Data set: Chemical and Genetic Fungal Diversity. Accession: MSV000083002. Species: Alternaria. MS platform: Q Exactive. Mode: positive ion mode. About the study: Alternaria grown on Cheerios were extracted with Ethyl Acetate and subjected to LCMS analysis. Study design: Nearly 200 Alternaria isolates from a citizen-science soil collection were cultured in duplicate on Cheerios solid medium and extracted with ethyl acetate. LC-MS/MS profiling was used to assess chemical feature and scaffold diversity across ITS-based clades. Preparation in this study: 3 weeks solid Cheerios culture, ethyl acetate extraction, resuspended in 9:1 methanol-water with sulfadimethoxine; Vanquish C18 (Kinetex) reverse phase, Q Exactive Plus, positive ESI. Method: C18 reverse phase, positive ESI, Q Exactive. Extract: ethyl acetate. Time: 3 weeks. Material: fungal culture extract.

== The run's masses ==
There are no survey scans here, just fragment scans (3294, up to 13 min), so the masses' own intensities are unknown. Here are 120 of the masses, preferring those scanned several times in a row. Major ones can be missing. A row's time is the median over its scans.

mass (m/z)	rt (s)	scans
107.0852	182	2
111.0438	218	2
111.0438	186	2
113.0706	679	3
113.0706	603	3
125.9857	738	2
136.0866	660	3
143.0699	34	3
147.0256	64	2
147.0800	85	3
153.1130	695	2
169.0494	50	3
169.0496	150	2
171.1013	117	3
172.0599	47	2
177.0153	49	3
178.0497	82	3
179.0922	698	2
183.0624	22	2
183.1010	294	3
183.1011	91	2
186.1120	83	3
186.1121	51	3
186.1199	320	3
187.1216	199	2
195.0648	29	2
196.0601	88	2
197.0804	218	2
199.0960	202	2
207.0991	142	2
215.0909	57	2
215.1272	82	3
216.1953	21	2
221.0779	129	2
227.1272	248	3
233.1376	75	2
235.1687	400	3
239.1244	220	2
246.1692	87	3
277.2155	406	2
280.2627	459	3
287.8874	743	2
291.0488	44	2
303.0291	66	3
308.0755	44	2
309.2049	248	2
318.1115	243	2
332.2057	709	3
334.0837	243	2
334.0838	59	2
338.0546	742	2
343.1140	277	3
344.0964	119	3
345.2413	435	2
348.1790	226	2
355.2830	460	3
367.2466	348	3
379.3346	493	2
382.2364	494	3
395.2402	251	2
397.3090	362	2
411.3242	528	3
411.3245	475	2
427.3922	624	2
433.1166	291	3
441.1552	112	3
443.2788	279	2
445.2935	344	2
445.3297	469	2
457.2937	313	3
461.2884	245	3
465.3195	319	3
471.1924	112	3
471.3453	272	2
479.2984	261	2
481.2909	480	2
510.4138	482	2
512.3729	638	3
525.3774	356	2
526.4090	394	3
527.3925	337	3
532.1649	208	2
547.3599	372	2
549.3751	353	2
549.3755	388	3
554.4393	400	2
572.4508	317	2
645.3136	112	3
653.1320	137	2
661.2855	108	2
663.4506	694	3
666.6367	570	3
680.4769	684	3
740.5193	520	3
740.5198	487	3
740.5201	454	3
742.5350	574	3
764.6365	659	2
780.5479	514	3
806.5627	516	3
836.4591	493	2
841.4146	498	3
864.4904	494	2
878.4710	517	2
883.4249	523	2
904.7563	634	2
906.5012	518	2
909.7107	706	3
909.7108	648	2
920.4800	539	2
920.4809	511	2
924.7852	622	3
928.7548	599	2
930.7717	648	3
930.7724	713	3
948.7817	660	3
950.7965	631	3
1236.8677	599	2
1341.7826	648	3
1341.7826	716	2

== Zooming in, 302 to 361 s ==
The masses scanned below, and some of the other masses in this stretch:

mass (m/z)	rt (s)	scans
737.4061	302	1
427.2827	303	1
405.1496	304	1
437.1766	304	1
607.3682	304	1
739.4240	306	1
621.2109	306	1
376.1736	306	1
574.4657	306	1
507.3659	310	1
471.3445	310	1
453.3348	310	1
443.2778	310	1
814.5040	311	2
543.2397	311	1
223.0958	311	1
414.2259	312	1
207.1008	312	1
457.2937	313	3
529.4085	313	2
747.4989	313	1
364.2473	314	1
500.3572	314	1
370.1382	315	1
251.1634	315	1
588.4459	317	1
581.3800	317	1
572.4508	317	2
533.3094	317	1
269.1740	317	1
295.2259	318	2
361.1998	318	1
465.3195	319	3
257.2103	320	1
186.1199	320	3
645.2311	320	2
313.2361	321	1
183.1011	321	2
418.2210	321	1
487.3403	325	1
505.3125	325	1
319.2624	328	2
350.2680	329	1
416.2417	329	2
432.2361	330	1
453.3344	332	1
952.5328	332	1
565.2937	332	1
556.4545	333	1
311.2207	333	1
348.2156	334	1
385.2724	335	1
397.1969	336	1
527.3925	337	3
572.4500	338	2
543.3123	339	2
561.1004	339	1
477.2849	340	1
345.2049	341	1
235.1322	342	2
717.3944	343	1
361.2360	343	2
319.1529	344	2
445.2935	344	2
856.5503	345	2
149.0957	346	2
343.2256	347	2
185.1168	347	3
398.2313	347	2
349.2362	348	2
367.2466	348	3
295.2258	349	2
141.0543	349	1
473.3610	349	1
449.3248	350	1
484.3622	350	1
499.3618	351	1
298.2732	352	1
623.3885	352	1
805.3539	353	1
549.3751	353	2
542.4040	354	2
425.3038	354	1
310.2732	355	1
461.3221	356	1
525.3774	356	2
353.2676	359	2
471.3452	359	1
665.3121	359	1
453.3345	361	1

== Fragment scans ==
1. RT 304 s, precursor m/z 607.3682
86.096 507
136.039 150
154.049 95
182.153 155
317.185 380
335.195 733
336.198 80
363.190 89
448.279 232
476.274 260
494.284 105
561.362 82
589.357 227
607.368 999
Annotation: C31H51N4O8+; most likely C31H50N4O8 as [M+H]+. No structure assigned. Estimated probability 0.87.
Annotated peaks: 86.096 C5H12N+; 136.039 C7H6NO2+; 154.049 C7H8NO3+; 182.153 C11H20NO+; 317.185 C18H25N2O3+; 335.195 C18H27N2O4+; 363.190 C19H27N2O5+; 448.279 C24H38N3O5+; 476.274 C25H38N3O6+; 494.284 C25H40N3O7+; 561.362 C30H49N4O6+; 589.357 C31H49N4O7+; 607.368 C31H51N4O8+ precursor

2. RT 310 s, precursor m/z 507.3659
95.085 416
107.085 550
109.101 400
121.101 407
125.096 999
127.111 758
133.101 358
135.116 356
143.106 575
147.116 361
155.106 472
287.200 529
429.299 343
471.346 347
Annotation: The ion is C30H51O6+. Estimated probability 1.00.
Annotated peaks: 95.085 C7H11+; 107.085 C8H11+; 109.101 C8H13+; 125.096 C8H13O+; 127.111 C8H15O+; 133.101 C10H13+; 135.116 C10H15+; 143.106 C8H15O2+; 147.116 C11H15+; 155.106 C9H15O2+; 287.200 C19H27O2+; 429.299 C27H41O4+; 471.346 C30H47O4+

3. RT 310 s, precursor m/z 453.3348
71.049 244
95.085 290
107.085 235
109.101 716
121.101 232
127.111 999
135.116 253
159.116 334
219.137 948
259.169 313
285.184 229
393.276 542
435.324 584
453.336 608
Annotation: The ion is C30H45O3+. Estimated probability 1.00.
Annotated peaks: 71.049 C4H7O+; 95.085 C7H11+; 107.085 C8H11+; 109.101 C8H13+; 127.111 C8H15O+; 135.116 C10H15+; 159.116 C12H15+; 219.137 C14H19O2+; 259.169 C17H23O2+; 285.184 C19H25O2+; 393.276 C27H37O2+; 435.324 C30H43O2+; 453.336 C30H45O3+ precursor

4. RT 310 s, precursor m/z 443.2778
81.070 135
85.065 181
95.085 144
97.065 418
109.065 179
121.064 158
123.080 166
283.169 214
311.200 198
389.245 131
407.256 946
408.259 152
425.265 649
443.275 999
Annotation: The ion is C27H39O5+. Estimated probability 1.00.
Annotated peaks: 81.070 C6H9+; 85.065 C5H9O+; 95.085 C7H11+; 97.065 C6H9O+; 109.065 C7H9O+; 121.064 C8H9O+; 123.080 C8H11O+; 283.169 C19H23O2+; 311.200 C21H27O2+; 407.256 C27H35O3+; 443.275 C27H39O5+ precursor

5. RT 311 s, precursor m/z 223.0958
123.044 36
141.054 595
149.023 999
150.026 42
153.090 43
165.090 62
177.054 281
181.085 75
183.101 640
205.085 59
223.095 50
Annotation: The ion is C12H15O4+. Estimated probability 1.00.
Annotated peaks: 141.054 C7H9O3+; 149.023 C8H5O3+; 153.090 C9H13O2+; 165.090 C10H13O2+; 177.054 C10H9O3+; 181.085 C10H13O3+; 205.085 C12H13O3+; 223.095 C12H15O4+ precursor

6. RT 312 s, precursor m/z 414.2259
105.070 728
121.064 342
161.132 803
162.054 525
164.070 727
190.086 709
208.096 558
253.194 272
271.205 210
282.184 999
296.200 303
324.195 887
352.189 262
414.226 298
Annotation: C24H32NO5+; most likely C24H31NO5 as [M+H]+. No structure assigned. Estimated probability 0.79.
Annotated peaks: 105.070 C8H9+; 121.064 C8H9O+; 161.132 C12H17+; 162.054 C9H8NO2+; 164.070 C9H10NO2+; 190.086 C11H12NO2+; 208.096 C11H14NO3+; 253.194 C19H25+; 271.205 C19H27O+; 282.184 C19H24NO+; 296.200 C20H26NO+; 324.195 C21H26NO2+; 352.189 C22H26NO3+; 414.226 C24H32NO5+ precursor

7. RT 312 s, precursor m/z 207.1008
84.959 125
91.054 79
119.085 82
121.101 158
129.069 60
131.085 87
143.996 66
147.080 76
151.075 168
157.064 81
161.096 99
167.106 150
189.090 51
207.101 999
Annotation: Precursor ion composition C12H15O3+; no structure assigned.
Annotated peaks: 91.054 C7H7+; 119.085 C9H11+; 129.069 C10H9+; 131.085 C10H11+; 147.080 C10H11O+; 151.075 C9H11O2+; 157.064 C11H9O+; 161.096 C11H13O+; 189.090 C12H13O2+; 207.101 C12H15O3+ precursor

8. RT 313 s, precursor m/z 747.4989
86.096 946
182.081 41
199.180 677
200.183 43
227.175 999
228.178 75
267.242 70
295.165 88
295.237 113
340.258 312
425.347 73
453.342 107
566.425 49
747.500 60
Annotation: C39H67N6O8+; most likely C39H66N6O8 as [M+H]+. No structure assigned. Estimated probability 0.99. Class: Polypeptides.
Annotated peaks: 86.096 C5H12N+; 182.081 C9H12NO3+; 199.180 C11H23N2O+; 227.175 C12H23N2O2+; 267.242 C16H31N2O+; 295.165 C15H23N2O4+; 295.237 C17H31N2O2+; 340.258 C18H34N3O3+; 425.347 C23H45N4O3+; 566.425 C30H56N5O5+; 747.500 C39H67N6O8+ precursor

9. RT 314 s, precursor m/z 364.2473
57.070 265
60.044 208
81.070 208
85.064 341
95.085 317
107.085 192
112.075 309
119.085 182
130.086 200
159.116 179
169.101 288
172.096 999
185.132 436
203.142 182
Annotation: The ion is C21H34NO4+. Estimated probability 0.98.
Annotated peaks: 57.070 C4H9+; 60.044 C2H6NO+; 81.070 C6H9+; 85.064 C5H9O+; 95.085 C7H11+; 107.085 C8H11+; 112.075 C6H10NO+; 119.085 C9H11+; 130.086 C6H12NO2+; 159.116 C12H15+; 169.101 C13H13+; 172.096 C8H14NO3+; 185.132 C14H17+; 203.142 C14H19O+

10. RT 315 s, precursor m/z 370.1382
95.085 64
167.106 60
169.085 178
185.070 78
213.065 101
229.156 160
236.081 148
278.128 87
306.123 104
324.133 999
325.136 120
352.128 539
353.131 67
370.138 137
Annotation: C19H20N3O5+; most likely C19H19N3O5 as [M+H]+. No structure assigned. Estimated probability 0.97.
Annotated peaks: 95.085 C7H11+; 167.106 C10H15O2+; 169.085 C9H13O3+; 185.070 C11H9N2O+; 213.065 C12H9N2O2+; 236.081 C14H10N3O+; 278.128 C17H16N3O+; 306.123 C18H16N3O2+; 324.133 C18H18N3O3+; 352.128 C19H18N3O4+; 370.138 C19H20N3O5+ precursor

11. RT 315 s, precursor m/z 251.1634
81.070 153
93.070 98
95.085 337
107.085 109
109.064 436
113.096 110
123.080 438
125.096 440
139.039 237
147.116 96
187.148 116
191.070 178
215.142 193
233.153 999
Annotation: C15H23O3+; most likely C15H22O3 as [M+H]+. No structure assigned. Estimated probability 0.74.
Annotated peaks: 81.070 C6H9+; 93.070 C7H9+; 95.085 C7H11+; 107.085 C8H11+; 109.064 C7H9O+; 113.096 C7H13O+; 123.080 C8H11O+; 125.096 C8H13O+; 139.039 C7H7O3+; 147.116 C11H15+; 187.148 C14H19+; 215.142 C15H19O+; 233.153 C15H21O2+

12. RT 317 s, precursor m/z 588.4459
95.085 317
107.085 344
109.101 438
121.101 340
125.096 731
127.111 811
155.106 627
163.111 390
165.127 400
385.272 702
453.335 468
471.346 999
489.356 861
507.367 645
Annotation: Tentative formulas, best first: C32H62NO8+ 0.50. If C32H62NO8+: assigned ions: 507.367 C30H51O6+, 489.356 C30H49O5+, 471.346 C30H47O4+, 165.127 C11H17O+, 163.111 C11H15O+, 155.106 C9H15O2+, 127.111 C8H15O+, 125.096 C8H13O+, 109.101 C8H13+, 107.085 C8H11+, 95.085 C7H11+.

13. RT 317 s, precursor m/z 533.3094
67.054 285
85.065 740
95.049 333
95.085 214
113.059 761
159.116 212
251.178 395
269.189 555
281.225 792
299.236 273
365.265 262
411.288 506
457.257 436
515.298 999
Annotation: The ion is C30H45O8+. Estimated probability 0.99.
Annotated peaks: 67.054 C5H7+; 85.065 C5H9O+; 95.049 C6H7O+; 95.085 C7H11+; 113.059 C6H9O2+; 159.116 C12H15+; 251.178 C19H23+; 269.189 C19H25O+; 281.225 C21H29+; 299.236 C21H31O+; 411.288 C27H39O3+; 457.257 C27H37O6+; 515.298 C30H43O7+

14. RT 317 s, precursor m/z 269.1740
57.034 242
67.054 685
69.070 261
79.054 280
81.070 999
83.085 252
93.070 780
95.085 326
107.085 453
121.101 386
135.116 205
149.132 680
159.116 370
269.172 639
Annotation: C15H24O4, [M+H]+: 3-[4-methyl-1-(2-methylpropanoyl)-3-oxocyclohexyl]butanoic acid or an isomer (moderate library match). CC(C)C(=O)C1(C(C)CC(=O)O)CCC(C)C(=O)C1. Class: Lipids and lipid-like molecules > Prenol lipids.
Annotated peaks: 67.054 C5H7+; 69.070 C5H9+; 79.054 C6H7+; 81.070 C6H9+; 83.085 C6H11+; 93.070 C7H9+; 95.085 C7H11+; 107.085 C8H11+; 135.116 C10H15+; 149.132 C11H17+; 269.172 C15H25O4+ precursor

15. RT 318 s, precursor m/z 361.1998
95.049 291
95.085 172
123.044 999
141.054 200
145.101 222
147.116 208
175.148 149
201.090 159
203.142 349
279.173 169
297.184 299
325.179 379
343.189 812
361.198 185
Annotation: The ion is C21H29O5+. Estimated probability 1.00. Class: Prenol lipids.
Annotated peaks: 95.049 C6H7O+; 95.085 C7H11+; 123.044 C7H7O2+; 141.054 C7H9O3+; 145.101 C11H13+; 147.116 C11H15+; 175.148 C13H19+; 201.090 C13H13O2+; 203.142 C14H19O+; 279.173 C20H23O+; 297.184 C20H25O2+; 325.179 C21H25O3+; 343.189 C21H27O4+; 361.198 C21H29O5+ precursor

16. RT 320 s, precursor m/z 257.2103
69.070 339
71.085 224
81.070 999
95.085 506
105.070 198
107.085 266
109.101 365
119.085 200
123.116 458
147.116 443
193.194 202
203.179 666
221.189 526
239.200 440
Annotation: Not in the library, but it fragments like 16-hydroxypalmitic acid (O=C(O)CCCCCCCCCCCCCCCO) offset by -16.0313 = -CH4. Formula C15H28O3, [M+H]+. The formula is firmer than the structure.
Annotated peaks: 69.070 C5H9+; 71.085 C5H11+; 81.070 C6H9+; 95.085 C7H11+; 105.070 C8H9+; 107.085 C8H11+; 109.101 C8H13+; 119.085 C9H11+; 123.116 C9H15+; 203.179 C15H23+; 221.189 C15H25O+; 239.200 C15H27O2+

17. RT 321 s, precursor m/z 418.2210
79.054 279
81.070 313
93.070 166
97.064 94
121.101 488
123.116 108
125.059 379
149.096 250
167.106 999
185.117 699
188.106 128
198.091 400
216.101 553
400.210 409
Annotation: The ion is C23H32NO6+. Estimated probability 0.96.
Annotated peaks: 79.054 C6H7+; 81.070 C6H9+; 93.070 C7H9+; 97.064 C6H9O+; 123.116 C9H15+; 125.059 C7H9O2+; 149.096 C10H13O+; 167.106 C10H15O2+; 185.117 C10H17O3+; 188.106 C12H14NO+; 198.091 C13H12NO+; 216.101 C13H14NO2+; 400.210 C23H30NO5+

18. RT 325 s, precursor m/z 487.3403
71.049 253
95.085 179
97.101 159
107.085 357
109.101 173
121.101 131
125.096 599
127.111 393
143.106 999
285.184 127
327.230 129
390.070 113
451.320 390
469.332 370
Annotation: Level 3: related to the [M+H-H2O]+ ion of Cycloastragenol, CC(C)(O)C1CCC(C)(C2C(O)CC3(C)C4CC(O)C5C(C)(C)C(O)CCC56CC46CCC23C)O1, with +O -H2 (+13.9793 Da). Ion formula C30H47O5+. Treat the relationship as a lead only.
Annotated peaks: 71.049 C4H7O+; 95.085 C7H11+; 97.101 C7H13+; 107.085 C8H11+; 109.101 C8H13+; 125.096 C8H13O+; 127.111 C8H15O+; 143.106 C8H15O2+; 451.320 C30H43O3+

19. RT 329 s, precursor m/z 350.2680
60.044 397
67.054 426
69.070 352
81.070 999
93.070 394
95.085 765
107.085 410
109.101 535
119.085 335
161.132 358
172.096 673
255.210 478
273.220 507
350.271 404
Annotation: The ion is C21H36NO3+. Estimated probability 1.00.
Annotated peaks: 60.044 C2H6NO+; 67.054 C5H7+; 69.070 C5H9+; 81.070 C6H9+; 93.070 C7H9+; 95.085 C7H11+; 107.085 C8H11+; 109.101 C8H13+; 119.085 C9H11+; 161.132 C12H17+; 172.096 C8H14NO3+; 255.210 C19H27+; 273.220 C19H29O+; 350.271 C21H36NO3+ precursor

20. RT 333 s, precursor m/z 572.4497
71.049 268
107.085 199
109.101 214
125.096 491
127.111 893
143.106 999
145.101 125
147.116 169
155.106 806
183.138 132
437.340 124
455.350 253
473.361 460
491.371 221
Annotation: C32H62NO7+; most likely C32H58O7 as [M+NH4]+. No structure assigned. Estimated probability 0.97. Class: Prenol lipids.
Annotated peaks: 71.049 C4H7O+; 107.085 C8H11+; 109.101 C8H13+; 125.096 C8H13O+; 127.111 C8H15O+; 143.106 C8H15O2+; 145.101 C11H13+; 147.116 C11H15+; 155.106 C9H15O2+; 183.138 C11H19O2+; 455.350 C30H47O3+; 473.361 C30H49O4+; 491.371 C30H51O5+

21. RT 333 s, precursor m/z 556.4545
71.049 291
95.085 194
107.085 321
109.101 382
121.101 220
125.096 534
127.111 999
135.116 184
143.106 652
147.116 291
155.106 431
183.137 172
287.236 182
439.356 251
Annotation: Tentative formulas, best first: C32H62NO6+ 0.89. Top candidate: [M+NH4]+ of C32H58O6. If C32H62NO6+: fragment formulas: 439.356 C30H47O2+, 287.236 C20H31O+, 183.137 C11H19O2+, 155.106 C9H15O2+, 147.116 C11H15+, 143.106 C8H15O2+, 135.116 C10H15+, 127.111 C8H15O+, 125.096 C8H13O+, 109.101 C8H13+, 107.085 C8H11+, 95.085 C7H11+, 71.049 C4H7O+.

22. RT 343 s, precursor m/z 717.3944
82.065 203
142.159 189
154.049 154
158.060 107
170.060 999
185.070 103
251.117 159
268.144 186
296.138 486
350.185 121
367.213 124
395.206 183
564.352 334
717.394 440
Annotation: Ion formula probably C39H53N6O7+. Estimated probability 0.57.
Annotated peaks: 82.065 C5H8N+; 142.159 C9H20N+; 154.049 C7H8NO3+; 158.060 C10H8NO+; 170.060 C11H8NO+; 185.070 C11H9N2O+; 251.117 C16H15N2O+; 268.144 C16H18N3O+; 296.138 C17H18N3O2+; 350.185 C21H24N3O2+; 367.213 C21H27N4O2+; 564.352 C32H46N5O4+; 717.394 C39H53N6O7+ precursor

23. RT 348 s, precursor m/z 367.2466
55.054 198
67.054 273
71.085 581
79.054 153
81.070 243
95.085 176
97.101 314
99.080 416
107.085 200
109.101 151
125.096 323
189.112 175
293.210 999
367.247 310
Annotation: The ion is C21H35O5+. Estimated probability 0.96.
Annotated peaks: 55.054 C4H7+; 67.054 C5H7+; 71.085 C5H11+; 79.054 C6H7+; 81.070 C6H9+; 95.085 C7H11+; 97.101 C7H13+; 99.080 C6H11O+; 107.085 C8H11+; 109.101 C8H13+; 125.096 C8H13O+; 189.112 C9H17O4+; 293.210 C18H29O3+; 367.247 C21H35O5+ precursor

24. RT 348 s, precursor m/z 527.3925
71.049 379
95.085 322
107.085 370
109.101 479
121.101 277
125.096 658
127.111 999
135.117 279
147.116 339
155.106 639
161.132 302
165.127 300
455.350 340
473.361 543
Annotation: C30H55O7+; most likely C30H54O7 as [M+H]+. No structure assigned. Estimated probability 0.93. Class: Prenol lipids.
Annotated peaks: 71.049 C4H7O+; 95.085 C7H11+; 107.085 C8H11+; 109.101 C8H13+; 125.096 C8H13O+; 127.111 C8H15O+; 135.117 C10H15+; 147.116 C11H15+; 155.106 C9H15O2+; 161.132 C12H17+; 165.127 C11H17O+; 455.350 C30H47O3+; 473.361 C30H49O4+

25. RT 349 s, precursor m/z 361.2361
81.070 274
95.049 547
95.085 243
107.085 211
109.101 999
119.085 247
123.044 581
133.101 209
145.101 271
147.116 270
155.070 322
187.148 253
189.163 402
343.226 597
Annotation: The ion is C22H33O4+. Estimated probability 1.00. Class: Prenol lipids.
Annotated peaks: 81.070 C6H9+; 95.049 C6H7O+; 95.085 C7H11+; 107.085 C8H11+; 109.101 C8H13+; 119.085 C9H11+; 123.044 C7H7O2+; 133.101 C10H13+; 145.101 C11H13+; 147.116 C11H15+; 155.070 C8H11O3+; 187.148 C14H19+; 189.163 C14H21+; 343.226 C22H31O3+

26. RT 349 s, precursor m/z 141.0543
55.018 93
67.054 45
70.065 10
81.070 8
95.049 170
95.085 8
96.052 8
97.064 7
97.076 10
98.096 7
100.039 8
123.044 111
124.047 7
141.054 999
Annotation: C7H9O3+; most likely C7H8O3 as [M+H]+. No structure assigned. Estimated probability 0.96.
Annotated peaks: 55.018 C3H3O+; 67.054 C5H7+; 95.049 C6H7O+; 97.064 C6H9O+; 123.044 C7H7O2+; 141.054 C7H9O3+ precursor

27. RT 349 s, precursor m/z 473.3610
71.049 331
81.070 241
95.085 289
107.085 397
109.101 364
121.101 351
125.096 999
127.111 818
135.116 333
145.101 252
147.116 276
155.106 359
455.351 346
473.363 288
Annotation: The ion is C30H49O4+. May be an in-source fragment. Estimated probability 1.00.
Annotated peaks: 71.049 C4H7O+; 81.070 C6H9+; 95.085 C7H11+; 107.085 C8H11+; 109.101 C8H13+; 125.096 C8H13O+; 127.111 C8H15O+; 135.116 C10H15+; 145.101 C11H13+; 147.116 C11H15+; 155.106 C9H15O2+; 455.351 C30H47O3+; 473.363 C30H49O4+ precursor

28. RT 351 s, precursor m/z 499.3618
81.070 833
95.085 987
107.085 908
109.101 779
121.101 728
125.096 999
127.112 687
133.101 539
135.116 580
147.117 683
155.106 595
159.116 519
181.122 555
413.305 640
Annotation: Tentative formulas, best first: C28H51O7+ 0.87. Top candidate: [M+H]+ of C28H50O7. If C28H51O7+: assigned ions: 413.305 C27H41O3+, 181.122 C11H17O2+, 159.116 C12H15+, 155.106 C9H15O2+, 147.117 C11H15+, 135.116 C10H15+, 133.101 C10H13+, 127.112 C8H15O+, 125.096 C8H13O+, 109.101 C8H13+, 107.085 C8H11+, 95.085 C7H11+, 81.070 C6H9+. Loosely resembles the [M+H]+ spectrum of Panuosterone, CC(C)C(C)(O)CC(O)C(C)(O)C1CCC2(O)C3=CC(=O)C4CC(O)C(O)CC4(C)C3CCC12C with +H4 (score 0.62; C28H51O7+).

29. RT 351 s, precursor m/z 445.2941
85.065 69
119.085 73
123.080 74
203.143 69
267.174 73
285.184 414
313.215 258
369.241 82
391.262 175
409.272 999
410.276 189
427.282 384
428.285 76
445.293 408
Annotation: The ion is C27H41O5+. Estimated probability 1.00.
Annotated peaks: 85.065 C5H9O+; 119.085 C9H11+; 123.080 C8H11O+; 203.143 C14H19O+; 267.174 C19H23O+; 285.184 C19H25O2+; 313.215 C21H29O2+; 369.241 C24H33O3+; 391.262 C27H35O2+; 409.272 C27H37O3+; 427.282 C27H39O4+; 445.293 C27H41O5+ precursor

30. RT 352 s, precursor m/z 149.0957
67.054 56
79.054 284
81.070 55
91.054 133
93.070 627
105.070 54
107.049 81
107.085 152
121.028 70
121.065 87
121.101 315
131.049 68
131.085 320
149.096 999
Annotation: The ion is C10H13O+. Estimated probability 1.00.
Annotated peaks: 67.054 C5H7+; 79.054 C6H7+; 81.070 C6H9+; 91.054 C7H7+; 93.070 C7H9+; 105.070 C8H9+; 107.049 C7H7O+; 107.085 C8H11+; 121.065 C8H9O+; 131.085 C10H11+; 149.096 C10H13O+ precursor

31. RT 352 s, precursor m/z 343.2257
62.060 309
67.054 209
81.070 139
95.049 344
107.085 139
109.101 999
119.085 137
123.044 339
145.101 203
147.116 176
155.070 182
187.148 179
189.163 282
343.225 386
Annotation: The ion is C22H31O3+. Estimated probability 1.00.
Annotated peaks: 67.054 C5H7+; 81.070 C6H9+; 95.049 C6H7O+; 107.085 C8H11+; 109.101 C8H13+; 119.085 C9H11+; 123.044 C7H7O2+; 145.101 C11H13+; 147.116 C11H15+; 155.070 C8H11O3+; 187.148 C14H19+; 189.163 C14H21+; 343.225 C22H31O3+ precursor

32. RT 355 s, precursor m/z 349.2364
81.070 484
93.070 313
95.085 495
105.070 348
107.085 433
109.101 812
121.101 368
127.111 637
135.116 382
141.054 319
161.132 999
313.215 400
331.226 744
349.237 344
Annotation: The ion is C21H33O4+. Estimated probability 1.00.
Annotated peaks: 81.070 C6H9+; 93.070 C7H9+; 95.085 C7H11+; 105.070 C8H9+; 107.085 C8H11+; 109.101 C8H13+; 127.111 C8H15O+; 135.116 C10H15+; 141.054 C7H9O3+; 161.132 C12H17+; 313.215 C21H29O2+; 331.226 C21H31O3+; 349.237 C21H33O4+ precursor

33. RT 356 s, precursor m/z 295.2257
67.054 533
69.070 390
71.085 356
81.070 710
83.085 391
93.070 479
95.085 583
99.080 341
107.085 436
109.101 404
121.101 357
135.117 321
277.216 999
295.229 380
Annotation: The ion is C18H31O3+. Estimated probability 1.00.
Annotated peaks: 67.054 C5H7+; 69.070 C5H9+; 71.085 C5H11+; 81.070 C6H9+; 83.085 C6H11+; 93.070 C7H9+; 95.085 C7H11+; 99.080 C6H11O+; 107.085 C8H11+; 109.101 C8H13+; 135.117 C10H15+; 277.216 C18H29O2+; 295.229 C18H31O3+ precursor

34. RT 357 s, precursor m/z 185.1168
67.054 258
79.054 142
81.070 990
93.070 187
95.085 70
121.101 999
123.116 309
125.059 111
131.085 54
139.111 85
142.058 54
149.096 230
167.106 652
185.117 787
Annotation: The ion is C10H17O3+. Estimated probability 1.00.
Annotated peaks: 67.054 C5H7+; 79.054 C6H7+; 81.070 C6H9+; 93.070 C7H9+; 95.085 C7H11+; 123.116 C9H15+; 125.059 C7H9O2+; 131.085 C10H11+; 139.111 C9H15O+; 149.096 C10H13O+; 167.106 C10H15O2+; 185.117 C10H17O3+ precursor

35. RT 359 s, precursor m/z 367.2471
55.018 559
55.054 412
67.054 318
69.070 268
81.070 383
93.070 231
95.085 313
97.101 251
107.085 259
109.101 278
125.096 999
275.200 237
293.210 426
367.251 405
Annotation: The ion is C21H35O5+. Estimated probability 1.00.
Annotated peaks: 55.018 C3H3O+; 55.054 C4H7+; 67.054 C5H7+; 69.070 C5H9+; 81.070 C6H9+; 93.070 C7H9+; 95.085 C7H11+; 97.101 C7H13+; 107.085 C8H11+; 109.101 C8H13+; 125.096 C8H13O+; 275.200 C18H27O2+; 293.210 C18H29O3+

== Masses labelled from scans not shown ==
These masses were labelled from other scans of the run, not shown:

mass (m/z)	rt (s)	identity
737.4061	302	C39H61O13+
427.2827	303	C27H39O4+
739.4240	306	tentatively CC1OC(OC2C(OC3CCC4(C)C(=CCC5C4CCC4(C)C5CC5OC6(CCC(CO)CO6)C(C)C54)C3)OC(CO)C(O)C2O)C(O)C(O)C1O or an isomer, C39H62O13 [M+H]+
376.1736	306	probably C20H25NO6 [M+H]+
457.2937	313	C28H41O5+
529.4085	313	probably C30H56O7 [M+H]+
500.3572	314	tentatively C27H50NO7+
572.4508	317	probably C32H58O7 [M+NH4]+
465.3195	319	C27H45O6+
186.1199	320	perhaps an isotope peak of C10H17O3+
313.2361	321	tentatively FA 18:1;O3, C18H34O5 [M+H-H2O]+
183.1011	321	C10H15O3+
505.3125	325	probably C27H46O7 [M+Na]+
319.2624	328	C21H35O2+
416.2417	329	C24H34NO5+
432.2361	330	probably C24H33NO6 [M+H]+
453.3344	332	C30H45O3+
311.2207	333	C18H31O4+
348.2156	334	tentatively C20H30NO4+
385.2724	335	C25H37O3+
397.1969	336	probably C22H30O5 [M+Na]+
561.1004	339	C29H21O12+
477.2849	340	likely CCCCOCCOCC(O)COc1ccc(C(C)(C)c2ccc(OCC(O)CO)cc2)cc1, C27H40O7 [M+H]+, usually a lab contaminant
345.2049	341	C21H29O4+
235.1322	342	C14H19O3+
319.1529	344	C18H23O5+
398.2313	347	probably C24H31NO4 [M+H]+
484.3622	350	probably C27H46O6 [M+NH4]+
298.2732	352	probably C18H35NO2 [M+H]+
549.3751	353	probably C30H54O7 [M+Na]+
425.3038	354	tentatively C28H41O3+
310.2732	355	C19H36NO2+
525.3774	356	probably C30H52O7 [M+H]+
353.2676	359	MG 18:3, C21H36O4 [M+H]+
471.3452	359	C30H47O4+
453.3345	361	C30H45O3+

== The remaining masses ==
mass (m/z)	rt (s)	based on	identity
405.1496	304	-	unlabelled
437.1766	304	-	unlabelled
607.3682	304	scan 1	probably C31H50N4O8 [M+H]+
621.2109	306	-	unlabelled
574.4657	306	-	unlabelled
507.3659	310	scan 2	C30H51O6+
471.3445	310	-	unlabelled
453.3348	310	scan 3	C30H45O3+
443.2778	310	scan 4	C27H39O5+
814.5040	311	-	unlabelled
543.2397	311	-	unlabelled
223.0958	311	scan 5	C12H15O4+
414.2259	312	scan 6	probably C24H31NO5 [M+H]+
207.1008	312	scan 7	C12H15O3+
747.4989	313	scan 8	probably C39H66N6O8 [M+H]+
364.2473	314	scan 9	C21H34NO4+
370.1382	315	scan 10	probably C19H19N3O5 [M+H]+
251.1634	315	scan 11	probably C15H22O3 [M+H]+
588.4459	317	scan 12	unlabelled
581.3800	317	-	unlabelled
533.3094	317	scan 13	C30H45O8+
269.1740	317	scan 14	tentatively 3-[4-methyl-1-(2-methylpropanoyl)-3-oxocyclohexyl]butanoic acid or an isomer, C15H24O4 [M+H]+
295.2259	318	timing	probably [M+H-2H2O]+ of the molecule that gives 313.2361 (tentatively FA 18:1;O3)
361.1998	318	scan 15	C21H29O5+
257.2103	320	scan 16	probably C15H28O3 [M+H]+
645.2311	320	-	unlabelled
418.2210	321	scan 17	C23H32NO6+
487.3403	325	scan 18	C30H47O5+
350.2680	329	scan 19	C21H36NO3+
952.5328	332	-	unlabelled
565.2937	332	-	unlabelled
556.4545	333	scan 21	unlabelled
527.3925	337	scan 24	probably C30H54O7 [M+H]+
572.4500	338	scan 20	probably C32H58O7 [M+NH4]+
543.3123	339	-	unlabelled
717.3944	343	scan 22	tentatively C39H53N6O7+
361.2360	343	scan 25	C22H33O4+
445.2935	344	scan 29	C27H41O5+
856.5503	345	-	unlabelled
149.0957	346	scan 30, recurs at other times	C10H13O+ (perhaps background, or a peak's tail)
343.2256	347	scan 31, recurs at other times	C22H31O3+ (perhaps background, or a peak's tail)
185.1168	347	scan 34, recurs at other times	C10H17O3+ (perhaps background, or a peak's tail)
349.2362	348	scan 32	C21H33O4+
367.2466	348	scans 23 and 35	C21H35O5+
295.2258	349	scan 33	C18H31O3+
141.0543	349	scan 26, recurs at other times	probably C7H8O3 [M+H]+ (perhaps background, or a peak's tail)
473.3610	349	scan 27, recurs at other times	C30H49O4+ (perhaps background, or a peak's tail)
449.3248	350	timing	probably [M+H-H2O]+ of the molecule that gives 484.3622 (C27H46O6)
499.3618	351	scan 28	unlabelled
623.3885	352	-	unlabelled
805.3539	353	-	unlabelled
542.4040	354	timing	probably [M+NH4]+ of the molecule that gives 525.3774 (C30H52O7)
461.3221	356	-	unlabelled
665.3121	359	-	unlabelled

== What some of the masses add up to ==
- At 321 s, 2 masses probably come from one molecule, tentatively FA 18:1;O3 (C18H34O5): 313.2361 [M+H-H2O]+ and 295.2259 [M+H-2H2O]+.
- At 350 s, 2 masses probably come from one molecule, C27H46O6: 484.3622 [M+NH4]+ and 449.3248 [M+H-H2O]+.
- At 356 s, 2 masses probably come from one molecule, C30H52O7: 525.3774 [M+H]+ and 542.4040 [M+NH4]+.